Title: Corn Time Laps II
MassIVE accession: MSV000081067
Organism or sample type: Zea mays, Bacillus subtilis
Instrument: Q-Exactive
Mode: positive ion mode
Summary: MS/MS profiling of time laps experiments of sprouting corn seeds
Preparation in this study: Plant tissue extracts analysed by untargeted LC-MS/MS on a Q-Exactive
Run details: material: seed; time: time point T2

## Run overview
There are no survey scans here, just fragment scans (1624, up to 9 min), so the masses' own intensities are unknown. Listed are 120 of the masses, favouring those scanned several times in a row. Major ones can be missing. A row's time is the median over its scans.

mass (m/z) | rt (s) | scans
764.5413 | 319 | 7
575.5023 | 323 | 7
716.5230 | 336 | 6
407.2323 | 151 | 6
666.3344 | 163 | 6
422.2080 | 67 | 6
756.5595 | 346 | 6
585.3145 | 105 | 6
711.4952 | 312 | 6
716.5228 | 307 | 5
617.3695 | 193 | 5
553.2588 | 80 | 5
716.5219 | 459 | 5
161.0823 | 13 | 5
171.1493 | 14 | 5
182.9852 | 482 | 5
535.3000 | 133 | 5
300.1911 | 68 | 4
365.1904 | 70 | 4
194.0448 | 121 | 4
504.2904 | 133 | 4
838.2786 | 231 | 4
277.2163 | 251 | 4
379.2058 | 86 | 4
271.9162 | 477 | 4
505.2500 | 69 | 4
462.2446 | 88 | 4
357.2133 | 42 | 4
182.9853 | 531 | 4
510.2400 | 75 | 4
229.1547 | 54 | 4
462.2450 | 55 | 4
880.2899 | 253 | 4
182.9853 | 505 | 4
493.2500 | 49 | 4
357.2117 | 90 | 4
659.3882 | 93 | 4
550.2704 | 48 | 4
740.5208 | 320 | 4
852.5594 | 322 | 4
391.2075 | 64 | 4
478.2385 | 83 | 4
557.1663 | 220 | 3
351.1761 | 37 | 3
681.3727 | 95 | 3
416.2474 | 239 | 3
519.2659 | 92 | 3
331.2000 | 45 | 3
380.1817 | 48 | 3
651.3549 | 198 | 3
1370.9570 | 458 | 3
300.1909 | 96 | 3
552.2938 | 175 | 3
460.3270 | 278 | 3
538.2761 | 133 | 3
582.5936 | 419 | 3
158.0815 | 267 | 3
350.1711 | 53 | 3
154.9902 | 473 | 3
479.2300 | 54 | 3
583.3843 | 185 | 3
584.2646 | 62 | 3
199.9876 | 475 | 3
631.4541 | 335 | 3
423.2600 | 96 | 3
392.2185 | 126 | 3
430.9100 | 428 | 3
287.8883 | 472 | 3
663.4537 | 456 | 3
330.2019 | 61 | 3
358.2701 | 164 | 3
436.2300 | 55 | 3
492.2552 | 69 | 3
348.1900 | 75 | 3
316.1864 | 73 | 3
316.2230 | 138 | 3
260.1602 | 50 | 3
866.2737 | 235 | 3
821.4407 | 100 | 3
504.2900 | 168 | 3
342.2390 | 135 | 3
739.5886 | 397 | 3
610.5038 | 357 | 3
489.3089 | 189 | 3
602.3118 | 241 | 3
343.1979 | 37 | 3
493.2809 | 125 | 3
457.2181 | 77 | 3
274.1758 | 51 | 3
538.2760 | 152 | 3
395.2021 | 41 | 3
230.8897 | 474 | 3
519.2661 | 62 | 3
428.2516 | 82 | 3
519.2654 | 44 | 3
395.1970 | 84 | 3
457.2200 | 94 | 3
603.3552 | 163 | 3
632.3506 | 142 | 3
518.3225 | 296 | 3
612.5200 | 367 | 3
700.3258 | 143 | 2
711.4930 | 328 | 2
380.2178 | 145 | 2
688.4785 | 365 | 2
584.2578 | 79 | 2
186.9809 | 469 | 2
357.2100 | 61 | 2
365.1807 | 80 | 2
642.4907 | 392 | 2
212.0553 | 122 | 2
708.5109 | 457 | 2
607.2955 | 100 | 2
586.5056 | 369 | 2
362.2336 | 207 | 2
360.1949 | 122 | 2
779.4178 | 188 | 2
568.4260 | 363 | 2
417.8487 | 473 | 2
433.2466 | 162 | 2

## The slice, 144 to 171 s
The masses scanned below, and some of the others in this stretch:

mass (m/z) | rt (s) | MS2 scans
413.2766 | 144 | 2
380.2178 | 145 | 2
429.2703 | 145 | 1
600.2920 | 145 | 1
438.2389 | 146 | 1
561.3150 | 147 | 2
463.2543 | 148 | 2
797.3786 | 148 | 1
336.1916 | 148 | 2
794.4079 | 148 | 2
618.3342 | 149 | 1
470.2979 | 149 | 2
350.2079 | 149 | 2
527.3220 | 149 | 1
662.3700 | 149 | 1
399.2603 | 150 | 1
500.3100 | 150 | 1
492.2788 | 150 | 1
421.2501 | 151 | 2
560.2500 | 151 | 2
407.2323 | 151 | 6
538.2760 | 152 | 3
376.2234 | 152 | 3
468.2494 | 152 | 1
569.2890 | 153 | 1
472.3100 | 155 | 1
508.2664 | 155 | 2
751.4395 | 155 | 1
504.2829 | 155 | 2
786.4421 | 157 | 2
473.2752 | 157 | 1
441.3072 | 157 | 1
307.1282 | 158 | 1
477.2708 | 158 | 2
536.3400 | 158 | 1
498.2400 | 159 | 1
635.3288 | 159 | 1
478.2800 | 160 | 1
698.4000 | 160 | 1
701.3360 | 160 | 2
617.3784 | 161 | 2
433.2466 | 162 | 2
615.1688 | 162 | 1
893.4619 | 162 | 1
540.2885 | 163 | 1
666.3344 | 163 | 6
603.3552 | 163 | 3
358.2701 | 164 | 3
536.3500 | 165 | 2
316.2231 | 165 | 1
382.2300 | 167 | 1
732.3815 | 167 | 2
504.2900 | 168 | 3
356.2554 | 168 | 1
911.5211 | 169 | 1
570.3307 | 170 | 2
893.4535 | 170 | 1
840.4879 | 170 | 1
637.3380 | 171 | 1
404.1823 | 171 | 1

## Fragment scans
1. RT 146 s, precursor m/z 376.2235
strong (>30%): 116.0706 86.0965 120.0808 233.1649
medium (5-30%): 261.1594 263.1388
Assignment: Tentatively Leu-Phe-Pro, CC(C)CC(N)C(=O)NC(Cc1ccccc1)C(=O)N1CCCC1C(=O)O or a related isomer (C20H29N3O4, [M+H]+).
Candidates for C20H29N3O4 [M+H]+, with the chance of each:
Leu-Phe-Pro, CC(C)CC(N)C(=O)NC(Cc1ccccc1)C(=O)N1CCCC1C(=O)O (0.25)
Ile-Phe-Pro, CCC(C)C(N)C(=O)NC(Cc1ccccc1)C(=O)N1CCCC1C(=O)O (0.09)
Phe-Leu-Pro, CC(C)CC(NC(=O)C(N)Cc1ccccc1)C(=O)N1CCCC1C(=O)O (0.04)
Phe-Ile-Pro, CCC(C)C(NC(=O)C(N)Cc1ccccc1)C(=O)N1CCCC1C(=O)O (0.04)
something else (0.58)
Assigned peaks:
m/z 263.1388 C14H19N2O3+
m/z 261.1594 C15H21N2O2+
m/z 233.1649 C14H21N2O+
m/z 120.0808 C8H10N+
m/z 116.0706 C5H10NO2+
m/z 86.0965 C5H12N+

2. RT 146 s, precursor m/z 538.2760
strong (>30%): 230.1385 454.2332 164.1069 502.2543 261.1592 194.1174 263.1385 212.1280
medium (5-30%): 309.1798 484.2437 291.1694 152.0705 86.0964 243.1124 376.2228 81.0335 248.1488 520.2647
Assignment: Ion C26H40N3O9+, likely [M+H]+ of C26H39N3O9; structure open.
Candidates for C26H39N3O9 [M+H]+, with the chance of each:
CC(C)CC(NCC(=O)C(O)C(O)C(O)CO)C(=O)N1CCCC1C(=O)NC(Cc1ccccc1)C(=O)O (in silico) (0.11)
CCC(C)C(NCC(=O)C(O)C(O)C(O)CO)C(=O)N1CCCC1C(=O)NC(Cc1ccccc1)C(=O)O (in silico) (0.05)
something else (0.84)
Assigned peaks:
m/z 520.2647 C26H38N3O8+ (loss of H2O)
m/z 502.2543 C26H36N3O7+ (loss of 2 H2O)
m/z 484.2437 C26H34N3O6+ (loss of 3 H2O)
m/z 454.2332 C25H32N3O5+
m/z 376.2228 C20H30N3O4+
m/z 309.1798 C16H25N2O4+
m/z 291.1694 C16H23N2O3+
m/z 263.1385 C14H19N2O3+
m/z 261.1592 C15H21N2O2+
m/z 248.1488 C11H22NO5+
m/z 243.1124 C14H15N2O2+
m/z 230.1385 C11H20NO4+
m/z 212.1280 C11H18NO3+
m/z 194.1174 C11H16NO2+
m/z 164.1069 C10H14NO+
m/z 152.0705 C8H10NO2+
m/z 86.0964 C5H12N+
m/z 81.0335 C5H5O+

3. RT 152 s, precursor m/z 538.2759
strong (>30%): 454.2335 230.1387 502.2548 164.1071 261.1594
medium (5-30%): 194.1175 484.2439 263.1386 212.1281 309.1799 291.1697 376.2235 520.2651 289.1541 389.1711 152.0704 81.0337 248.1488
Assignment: Ion C26H40N3O9+, likely [M+H]+ of C26H39N3O9; structure open.
Candidates for C26H39N3O9 [M+H]+, with the chance of each:
CC(C)CC(NCC(=O)C(O)C(O)C(O)CO)C(=O)N1CCCC1C(=O)NC(Cc1ccccc1)C(=O)O (in silico) (0.11)
CCC(C)C(NCC(=O)C(O)C(O)C(O)CO)C(=O)N1CCCC1C(=O)NC(Cc1ccccc1)C(=O)O (in silico) (0.05)
something else (0.84)
Assigned peaks:
m/z 520.2651 C26H38N3O8+ (loss of H2O)
m/z 502.2548 C26H36N3O7+ (loss of 2 H2O)
m/z 484.2439 C26H34N3O6+ (loss of 3 H2O)
m/z 454.2335 C25H32N3O5+
m/z 389.1711 C20H25N2O6+
m/z 376.2235 C20H30N3O4+
m/z 309.1799 C16H25N2O4+
m/z 291.1697 C16H23N2O3+
m/z 289.1541 C16H21N2O3+
m/z 263.1386 C14H19N2O3+
m/z 261.1594 C15H21N2O2+
m/z 248.1488 C11H22NO5+
m/z 230.1387 C11H20NO4+
m/z 212.1281 C11H18NO3+
m/z 194.1175 C11H16NO2+
m/z 164.1071 C10H14NO+
m/z 152.0704 C8H10NO2+
m/z 81.0337 C5H5O+

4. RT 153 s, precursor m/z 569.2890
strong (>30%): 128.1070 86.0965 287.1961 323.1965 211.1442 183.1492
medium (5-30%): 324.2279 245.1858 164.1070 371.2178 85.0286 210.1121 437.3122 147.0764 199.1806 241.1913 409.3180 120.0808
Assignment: Losses from the precursor: C12H20O10 to 245.1858. Low-mass fragments fit 120.0808 C8H10N+, 86.0965 C5H12N+, 85.0286 C4H5O2+. Often a marker: 86.0965 (leucine or isoleucine immonium); isomers are possible.

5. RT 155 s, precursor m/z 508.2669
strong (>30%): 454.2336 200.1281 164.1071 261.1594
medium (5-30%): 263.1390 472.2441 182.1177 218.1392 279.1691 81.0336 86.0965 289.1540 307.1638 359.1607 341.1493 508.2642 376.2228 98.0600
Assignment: Losses from the precursor: 2 H2O to 472.2441, 3 H2O to 454.2336. Low-mass fragments fit 86.0965 C5H12N+.

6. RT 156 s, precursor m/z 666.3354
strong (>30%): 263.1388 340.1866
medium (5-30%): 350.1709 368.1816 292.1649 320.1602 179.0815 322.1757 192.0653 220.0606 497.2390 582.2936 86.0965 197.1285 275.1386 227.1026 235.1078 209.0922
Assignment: Ion formula probably C31H48N5O11+. A better scan would help confirm this.
Assigned peaks:
m/z 497.2390 C25H37O10+
m/z 368.1816 C17H26N3O6+
m/z 350.1709 C17H24N3O5+
m/z 340.1866 C16H26N3O5+
m/z 322.1757 C16H24N3O4+
m/z 320.1602 C16H22N3O4+
m/z 292.1649 C15H22N3O3+
m/z 275.1386 C15H19N2O3+
m/z 263.1388 C14H19N2O3+
m/z 235.1078 C12H15N2O3+
m/z 227.1026 C10H15N2O4+
m/z 209.0922 C10H13N2O3+
m/z 197.1285 C10H17N2O2+
m/z 192.0653 C10H10NO3+
m/z 179.0815 C9H11N2O2+
m/z 86.0965 C5H12N+

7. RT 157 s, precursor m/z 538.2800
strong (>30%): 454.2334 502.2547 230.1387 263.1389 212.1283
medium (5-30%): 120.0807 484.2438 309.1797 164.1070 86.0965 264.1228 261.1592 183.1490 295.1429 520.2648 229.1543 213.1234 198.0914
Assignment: Ion C26H40N3O9+, likely [M+H]+ of C26H39N3O9; structure open.
Candidates for C26H39N3O9 [M+H]+, with the chance of each:
CC(C)CC(NCC(=O)C(O)C(O)C(O)CO)C(=O)N1CCCC1C(=O)NC(Cc1ccccc1)C(=O)O (in silico) (0.11)
CCC(C)C(NCC(=O)C(O)C(O)C(O)CO)C(=O)N1CCCC1C(=O)NC(Cc1ccccc1)C(=O)O (in silico) (0.05)
something else (0.84)
Assigned peaks:
m/z 520.2648 C26H38N3O8+ (loss of H2O)
m/z 502.2547 C26H36N3O7+ (loss of 2 H2O)
m/z 484.2438 C26H34N3O6+ (loss of 3 H2O)
m/z 454.2334 C25H32N3O5+
m/z 309.1797 C16H25N2O4+
m/z 295.1429 C18H19N2O2+
m/z 264.1228 C14H18NO4+
m/z 263.1389 C14H19N2O3+
m/z 261.1592 C15H21N2O2+
m/z 230.1387 C11H20NO4+
m/z 229.1543 C11H21N2O3+
m/z 213.1234 C10H17N2O3+
m/z 212.1283 C11H18NO3+
m/z 198.0914 C13H12NO+
m/z 183.1490 C10H19N2O+
m/z 164.1070 C10H14NO+
m/z 120.0807 C8H10N+
m/z 86.0965 C5H12N+

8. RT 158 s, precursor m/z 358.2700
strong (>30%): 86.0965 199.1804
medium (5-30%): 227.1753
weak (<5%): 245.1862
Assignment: Ion C18H36N3O4+, likely [M+H]+ of C18H35N3O4; structure open.
Candidates for C18H35N3O4 [M+H]+, with the chance of each:
Leu-leu-leu, CC(C)CC(N)C(=O)NC(CC(C)C)C(=O)NC(CC(C)C)C(=O)O (0.15)
Ile-Ile-Ile, CCC(C)C(N)C(=O)NC(C(=O)NC(C(=O)O)C(C)CC)C(C)CC (0.04)
something else (0.81)
Assigned peaks:
m/z 245.1862 C12H25N2O3+
m/z 227.1753 C12H23N2O2+
m/z 199.1804 C11H23N2O+
m/z 86.0965 C5H12N+

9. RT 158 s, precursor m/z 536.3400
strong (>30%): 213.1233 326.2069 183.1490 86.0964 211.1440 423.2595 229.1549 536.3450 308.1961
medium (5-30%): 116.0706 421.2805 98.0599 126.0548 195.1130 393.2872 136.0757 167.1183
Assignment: Ion formula probably C27H46N5O6+. A better scan would help confirm this.
Assigned peaks:
m/z 536.3450 C27H46N5O6+ (precursor)
m/z 423.2595 C21H35N4O5+
m/z 421.2805 C22H37N4O4+
m/z 326.2069 C16H28N3O4+
m/z 308.1961 C16H26N3O3+
m/z 229.1549 C11H21N2O3+
m/z 213.1233 C10H17N2O3+
m/z 211.1440 C11H19N2O2+
m/z 195.1130 C10H15N2O2+
m/z 183.1490 C10H19N2O+
m/z 167.1183 C9H15N2O+
m/z 136.0757 C8H10NO+
m/z 126.0548 C6H8NO2+
m/z 116.0706 C5H10NO2+
m/z 98.0599 C5H8NO+
m/z 86.0964 C5H12N+

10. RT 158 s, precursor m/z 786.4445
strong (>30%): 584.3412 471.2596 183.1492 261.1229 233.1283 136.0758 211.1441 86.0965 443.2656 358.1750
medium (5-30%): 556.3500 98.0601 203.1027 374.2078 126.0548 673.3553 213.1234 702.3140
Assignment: Ion formula probably C39H60N7O10+.
Assigned peaks:
m/z 261.1229 C14H17N2O3+
m/z 233.1283 C13H17N2O2+
m/z 213.1234 C10H17N2O3+
m/z 211.1441 C11H19N2O2+
m/z 183.1492 C10H19N2O+
m/z 136.0758 C8H10NO+
m/z 126.0548 C6H8NO2+
m/z 98.0601 C5H8NO+
m/z 86.0965 C5H12N+

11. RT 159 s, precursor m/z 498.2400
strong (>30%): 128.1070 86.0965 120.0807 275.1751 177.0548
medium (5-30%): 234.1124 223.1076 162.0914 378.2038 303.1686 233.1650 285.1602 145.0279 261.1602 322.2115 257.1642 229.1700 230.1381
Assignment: Ion C23H36N3O9+, likely [M+H]+ of C23H35N3O9; structure open.
Assigned peaks:
m/z 378.2038 C19H28N3O5+
m/z 322.2115 C17H28N3O3+
m/z 303.1686 C17H23N2O3+
m/z 285.1602 C17H21N2O2+
m/z 275.1751 C16H23N2O2+
m/z 261.1602 C15H21N2O2+
m/z 257.1642 C16H21N2O+
m/z 234.1124 C13H16NO3+
m/z 233.1650 C14H21N2O+
m/z 230.1381 C11H20NO4+
m/z 229.1700 C15H21N2+
m/z 223.1076 C11H15N2O3+
m/z 177.0548 C10H9O3+
m/z 162.0914 C10H12NO+
m/z 145.0279 C9H5O2+
m/z 128.1070 C7H14NO+
m/z 120.0807 C8H10N+
m/z 86.0965 C5H12N+

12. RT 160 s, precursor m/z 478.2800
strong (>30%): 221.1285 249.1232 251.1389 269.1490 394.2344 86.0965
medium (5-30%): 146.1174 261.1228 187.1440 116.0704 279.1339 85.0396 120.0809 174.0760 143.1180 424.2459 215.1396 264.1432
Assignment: Low-mass fragments fit 120.0809 C8H10N+, 116.0704 C5H10NO2+, 86.0965 C5H12N+, 85.0396 C3H5N2O+. Often a marker: 86.0965 (leucine or isoleucine immonium); isomers are possible.

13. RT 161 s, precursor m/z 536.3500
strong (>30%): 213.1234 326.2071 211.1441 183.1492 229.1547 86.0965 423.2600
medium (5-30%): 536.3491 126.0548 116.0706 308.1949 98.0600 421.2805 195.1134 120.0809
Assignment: Low-mass fragments fit 120.0809 C8H10N+, 116.0706 C5H10NO2+, 86.0965 C5H12N+. Often a marker: 86.0965 (leucine or isoleucine immonium); isomers are possible.

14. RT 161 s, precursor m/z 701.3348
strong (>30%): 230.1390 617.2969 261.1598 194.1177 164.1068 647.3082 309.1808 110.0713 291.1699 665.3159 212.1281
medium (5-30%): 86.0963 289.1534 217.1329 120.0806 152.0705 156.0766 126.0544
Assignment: Losses from the precursor: 2 H2O to 665.3159. Low-mass fragments fit 120.0806 C8H10N+, 86.0963 C5H12N+. Often a marker: 120.0806 (phenylalanine immonium), 86.0963 (leucine or isoleucine immonium); isomers are possible.

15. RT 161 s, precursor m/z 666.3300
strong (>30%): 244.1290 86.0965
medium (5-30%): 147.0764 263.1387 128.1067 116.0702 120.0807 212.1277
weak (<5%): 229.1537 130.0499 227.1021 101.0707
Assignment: Ion C31H48N5O11+, likely [M+H]+ of C31H47N5O11; structure open. A better scan would help confirm this.
Assigned peaks:
m/z 263.1387 C14H19N2O3+
m/z 244.1290 C10H18N3O4+
m/z 229.1537 C11H21N2O3+
m/z 227.1021 C10H15N2O4+
m/z 212.1277 C11H18NO3+
m/z 147.0764 C5H11N2O3+
m/z 130.0499 C5H8NO3+
m/z 128.1067 C7H14NO+
m/z 120.0807 C8H10N+
m/z 116.0702 C5H10NO2+
m/z 101.0707 C4H9N2O+
m/z 86.0965 C5H12N+

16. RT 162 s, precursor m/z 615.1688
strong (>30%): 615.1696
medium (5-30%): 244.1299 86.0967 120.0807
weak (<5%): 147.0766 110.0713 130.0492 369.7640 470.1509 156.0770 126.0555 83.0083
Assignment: Low-mass fragments fit 126.0555 C6H8NO2+, 120.0807 C8H10N+, 86.0967 C5H12N+. Often a marker: 120.0807 (phenylalanine immonium), 86.0967 (leucine or isoleucine immonium); isomers are possible.

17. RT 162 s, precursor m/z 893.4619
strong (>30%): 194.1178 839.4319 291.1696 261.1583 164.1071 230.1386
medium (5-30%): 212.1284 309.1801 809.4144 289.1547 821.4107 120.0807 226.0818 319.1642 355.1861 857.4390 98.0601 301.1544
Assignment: Losses from the precursor: 3 H2O to 839.4319. Low-mass fragments fit 120.0807 C8H10N+.

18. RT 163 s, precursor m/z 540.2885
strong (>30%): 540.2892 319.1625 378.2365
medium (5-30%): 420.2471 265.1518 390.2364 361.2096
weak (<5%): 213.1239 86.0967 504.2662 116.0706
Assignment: Ion formula probably C24H43N3NaO9+.
Assigned peaks:
m/z 540.2892 C24H43N3NaO9+ (precursor)
m/z 378.2365 C18H33N3NaO4+
m/z 361.2096 C18H30N2NaO4+
m/z 319.1625 C15H24N2NaO4+
m/z 265.1518 C12H22N2NaO3+
m/z 116.0706 C5H10NO2+
m/z 86.0967 C5H12N+

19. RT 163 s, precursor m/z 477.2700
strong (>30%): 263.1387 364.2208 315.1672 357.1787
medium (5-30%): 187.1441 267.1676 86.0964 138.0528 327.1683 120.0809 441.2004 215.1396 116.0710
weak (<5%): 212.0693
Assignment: Ion C24H37N4O6+, likely [M+H]+ of C24H36N4O6; structure open.
Candidates for C24H36N4O6 [M+H]+, with the chance of each:
CCC(C)C(NC(=O)C(N)C(C)O)C(=O)N1CCCC1C(=O)NC(Cc1ccccc1)C(=O)O (in silico) (0.09)
CC(C)CC(NC(=O)C(N)C(C)O)C(=O)N1CCCC1C(=O)NC(Cc1ccccc1)C(=O)O (in silico) (0.06)
something else (0.85)
Assigned peaks:
m/z 364.2208 C19H30N3O4+
m/z 315.1672 C13H23N4O5+
m/z 263.1387 C14H19N2O3+
m/z 215.1396 C10H19N2O3+
m/z 187.1441 C9H19N2O2+
m/z 120.0809 C8H10N+
m/z 116.0710 C5H10NO2+
m/z 86.0964 C5H12N+

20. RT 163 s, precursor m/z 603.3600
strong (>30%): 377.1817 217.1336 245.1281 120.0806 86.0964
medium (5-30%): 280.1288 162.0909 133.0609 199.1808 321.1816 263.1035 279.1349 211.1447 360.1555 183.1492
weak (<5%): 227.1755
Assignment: Ion formula probably C31H48N5O7+. What was isolated is the M+1 isotope of that ion.

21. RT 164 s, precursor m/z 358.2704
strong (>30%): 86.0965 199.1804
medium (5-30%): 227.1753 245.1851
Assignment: Ion C18H36N3O4+, likely [M+H]+ of C18H35N3O4; structure open.
Candidates for C18H35N3O4 [M+H]+, with the chance of each:
Leu-leu-leu, CC(C)CC(N)C(=O)NC(CC(C)C)C(=O)NC(CC(C)C)C(=O)O (0.15)
Ile-Ile-Ile, CCC(C)C(N)C(=O)NC(C(=O)NC(C(=O)O)C(C)CC)C(C)CC (0.04)
something else (0.81)
Assigned peaks:
m/z 245.1851 C12H25N2O3+
m/z 227.1753 C12H23N2O2+
m/z 199.1804 C11H23N2O+
m/z 86.0965 C5H12N+

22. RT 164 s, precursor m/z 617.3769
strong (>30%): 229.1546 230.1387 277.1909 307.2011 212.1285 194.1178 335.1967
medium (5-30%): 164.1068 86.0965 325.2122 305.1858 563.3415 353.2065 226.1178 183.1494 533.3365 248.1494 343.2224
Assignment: Low-mass fragments fit 86.0965 C5H12N+. Often a marker: 86.0965 (leucine or isoleucine immonium); isomers are possible.

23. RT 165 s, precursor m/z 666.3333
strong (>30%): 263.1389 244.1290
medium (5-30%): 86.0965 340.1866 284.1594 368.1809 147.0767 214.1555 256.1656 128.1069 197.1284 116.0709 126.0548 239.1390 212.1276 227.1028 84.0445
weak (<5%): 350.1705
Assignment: Ion C31H48N5O11+, likely [M+H]+ of C31H47N5O11; structure open.
Assigned peaks:
m/z 368.1809 C17H26N3O6+
m/z 350.1705 C17H24N3O5+
m/z 340.1866 C16H26N3O5+
m/z 284.1594 C13H22N3O4+
m/z 263.1389 C14H19N2O3+
m/z 256.1656 C12H22N3O3+
m/z 244.1290 C10H18N3O4+
m/z 239.1390 C12H19N2O3+
m/z 227.1028 C10H15N2O4+
m/z 214.1555 C10H20N3O2+
m/z 212.1276 C11H18NO3+
m/z 197.1284 C10H17N2O2+
m/z 147.0767 C5H11N2O3+
m/z 128.1069 C7H14NO+
m/z 126.0548 C6H8NO2+
m/z 116.0709 C5H10NO2+
m/z 86.0965 C5H12N+
m/z 84.0445 C4H6NO+

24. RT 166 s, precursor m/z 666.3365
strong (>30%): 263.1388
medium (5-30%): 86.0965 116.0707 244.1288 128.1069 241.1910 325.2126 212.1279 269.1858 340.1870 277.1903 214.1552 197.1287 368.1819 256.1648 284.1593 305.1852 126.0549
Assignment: Ion C31H48N5O11+, likely [M+H]+ of C31H47N5O11; structure open.
Assigned peaks:
m/z 368.1819 C17H26N3O6+
m/z 340.1870 C16H26N3O5+
m/z 325.2126 C17H29N2O4+
m/z 305.1852 C17H25N2O3+
m/z 284.1593 C13H22N3O4+
m/z 277.1903 C16H25N2O2+
m/z 269.1858 C14H25N2O3+
m/z 263.1388 C14H19N2O3+
m/z 256.1648 C12H22N3O3+
m/z 244.1288 C10H18N3O4+
m/z 241.1910 C13H25N2O2+
m/z 214.1552 C10H20N3O2+
m/z 212.1279 C11H18NO3+
m/z 197.1287 C10H17N2O2+
m/z 128.1069 C7H14NO+
m/z 126.0549 C6H8NO2+
m/z 116.0707 C5H10NO2+
m/z 86.0965 C5H12N+

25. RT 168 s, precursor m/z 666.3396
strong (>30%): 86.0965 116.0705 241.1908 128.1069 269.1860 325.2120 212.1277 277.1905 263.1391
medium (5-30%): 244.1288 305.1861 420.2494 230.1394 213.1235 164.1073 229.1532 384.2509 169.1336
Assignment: Low-mass fragments fit 116.0705 C5H10NO2+, 86.0965 C5H12N+. Often a marker: 86.0965 (leucine or isoleucine immonium); isomers are possible.

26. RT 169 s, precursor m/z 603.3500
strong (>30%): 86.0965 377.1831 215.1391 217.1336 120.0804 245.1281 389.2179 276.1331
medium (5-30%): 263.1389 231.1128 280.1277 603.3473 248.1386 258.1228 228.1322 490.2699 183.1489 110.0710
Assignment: Ion C30H47N6O7+, likely [M+H]+ of C30H46N6O7; structure open. A better scan would help confirm this.
Assigned peaks:
m/z 603.3473 C30H47N6O7+ (precursor)
m/z 490.2699 C29H36N3O4+
m/z 389.2179 C20H29N4O4+
m/z 377.1831 C18H25N4O5+
m/z 276.1331 C14H18N3O3+
m/z 263.1389 C14H19N2O3+
m/z 258.1228 C14H16N3O2+
m/z 248.1386 C13H18N3O2+
m/z 245.1281 C14H17N2O2+
m/z 231.1128 C13H15N2O2+
m/z 228.1322 C8H16N6O2+•
m/z 217.1336 C13H17N2O+
m/z 215.1391 C10H19N2O3+
m/z 183.1489 C10H19N2O+
m/z 120.0804 C8H10N+
m/z 110.0710 C5H8N3+
m/z 86.0965 C5H12N+

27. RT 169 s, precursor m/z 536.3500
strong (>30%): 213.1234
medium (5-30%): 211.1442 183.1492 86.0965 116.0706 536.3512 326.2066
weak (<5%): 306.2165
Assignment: Low-mass fragments fit 116.0706 C5H10NO2+, 86.0965 C5H12N+. Often a marker: 86.0965 (leucine or isoleucine immonium); isomers are possible.

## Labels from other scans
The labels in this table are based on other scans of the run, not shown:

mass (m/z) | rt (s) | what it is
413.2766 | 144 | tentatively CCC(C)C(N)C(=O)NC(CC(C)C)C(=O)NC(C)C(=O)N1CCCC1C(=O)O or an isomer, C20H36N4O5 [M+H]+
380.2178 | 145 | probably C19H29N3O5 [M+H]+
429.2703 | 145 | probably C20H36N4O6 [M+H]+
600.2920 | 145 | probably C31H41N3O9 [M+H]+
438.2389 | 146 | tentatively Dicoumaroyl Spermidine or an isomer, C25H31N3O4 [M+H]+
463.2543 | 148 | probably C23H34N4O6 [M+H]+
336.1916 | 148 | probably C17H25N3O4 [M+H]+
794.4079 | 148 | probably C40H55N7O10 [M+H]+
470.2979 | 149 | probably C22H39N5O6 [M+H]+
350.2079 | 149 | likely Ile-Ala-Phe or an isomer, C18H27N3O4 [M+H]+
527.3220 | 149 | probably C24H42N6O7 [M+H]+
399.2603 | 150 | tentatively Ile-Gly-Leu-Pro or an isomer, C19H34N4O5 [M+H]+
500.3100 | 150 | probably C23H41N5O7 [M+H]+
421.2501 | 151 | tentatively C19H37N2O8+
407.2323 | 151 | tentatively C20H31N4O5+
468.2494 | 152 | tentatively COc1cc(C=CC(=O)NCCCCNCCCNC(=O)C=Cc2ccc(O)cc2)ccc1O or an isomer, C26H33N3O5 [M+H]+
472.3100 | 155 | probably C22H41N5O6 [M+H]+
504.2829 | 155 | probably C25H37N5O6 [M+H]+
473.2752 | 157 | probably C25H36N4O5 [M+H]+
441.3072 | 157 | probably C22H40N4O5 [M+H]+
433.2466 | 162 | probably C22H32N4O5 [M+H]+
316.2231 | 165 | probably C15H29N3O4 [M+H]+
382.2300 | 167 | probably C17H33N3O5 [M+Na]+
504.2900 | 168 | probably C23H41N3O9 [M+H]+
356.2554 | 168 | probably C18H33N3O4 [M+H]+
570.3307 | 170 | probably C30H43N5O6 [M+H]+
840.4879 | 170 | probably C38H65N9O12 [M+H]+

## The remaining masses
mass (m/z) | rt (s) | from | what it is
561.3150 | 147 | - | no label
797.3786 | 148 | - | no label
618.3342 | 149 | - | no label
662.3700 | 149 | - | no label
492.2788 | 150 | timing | probably [M+Na]+ of the molecule that gives 470.2979 (C22H39N5O6)
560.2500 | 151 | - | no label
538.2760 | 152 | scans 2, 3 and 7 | probably C26H39N3O9 [M+H]+
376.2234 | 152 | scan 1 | tentatively Leu-Phe-Pro or an isomer, C20H29N3O4 [M+H]+
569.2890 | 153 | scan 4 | no label
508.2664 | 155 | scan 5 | no label
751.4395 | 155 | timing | probably [2M+H]+ of the molecule that gives 376.2234 (tentatively Leu-Phe-Pro or an isomer)
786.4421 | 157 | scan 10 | tentatively C39H60N7O10+
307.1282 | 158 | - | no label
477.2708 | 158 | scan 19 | probably C24H36N4O6 [M+H]+
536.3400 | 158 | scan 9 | tentatively C27H46N5O6+
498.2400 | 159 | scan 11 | probably C23H35N3O9 [M+H]+
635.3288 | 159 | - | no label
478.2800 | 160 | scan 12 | no label
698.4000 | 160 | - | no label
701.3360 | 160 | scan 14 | no label
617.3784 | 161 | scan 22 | no label
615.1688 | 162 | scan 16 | no label
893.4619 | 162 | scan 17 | no label
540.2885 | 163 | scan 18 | tentatively C24H43N3NaO9+
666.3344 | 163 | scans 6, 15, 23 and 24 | probably C31H47N5O11 [M+H]+
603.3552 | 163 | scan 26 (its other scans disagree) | probably C30H46N6O7 [M+H]+
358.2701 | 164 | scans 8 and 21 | probably C18H35N3O4 [M+H]+
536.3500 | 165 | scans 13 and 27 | no label
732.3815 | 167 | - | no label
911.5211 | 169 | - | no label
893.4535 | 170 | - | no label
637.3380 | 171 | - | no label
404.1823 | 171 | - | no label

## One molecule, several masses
- At 149 s, 2 masses probably come from one molecule, C22H39N5O6: 470.2979 [M+H]+ and 492.2788 [M+Na]+.
- At 152 s, 2 masses probably come from one molecule, tentatively Leu-Phe-Pro or an isomer (C20H29N3O4): 376.2234 [M+H]+ and 751.4395 [2M+H]+.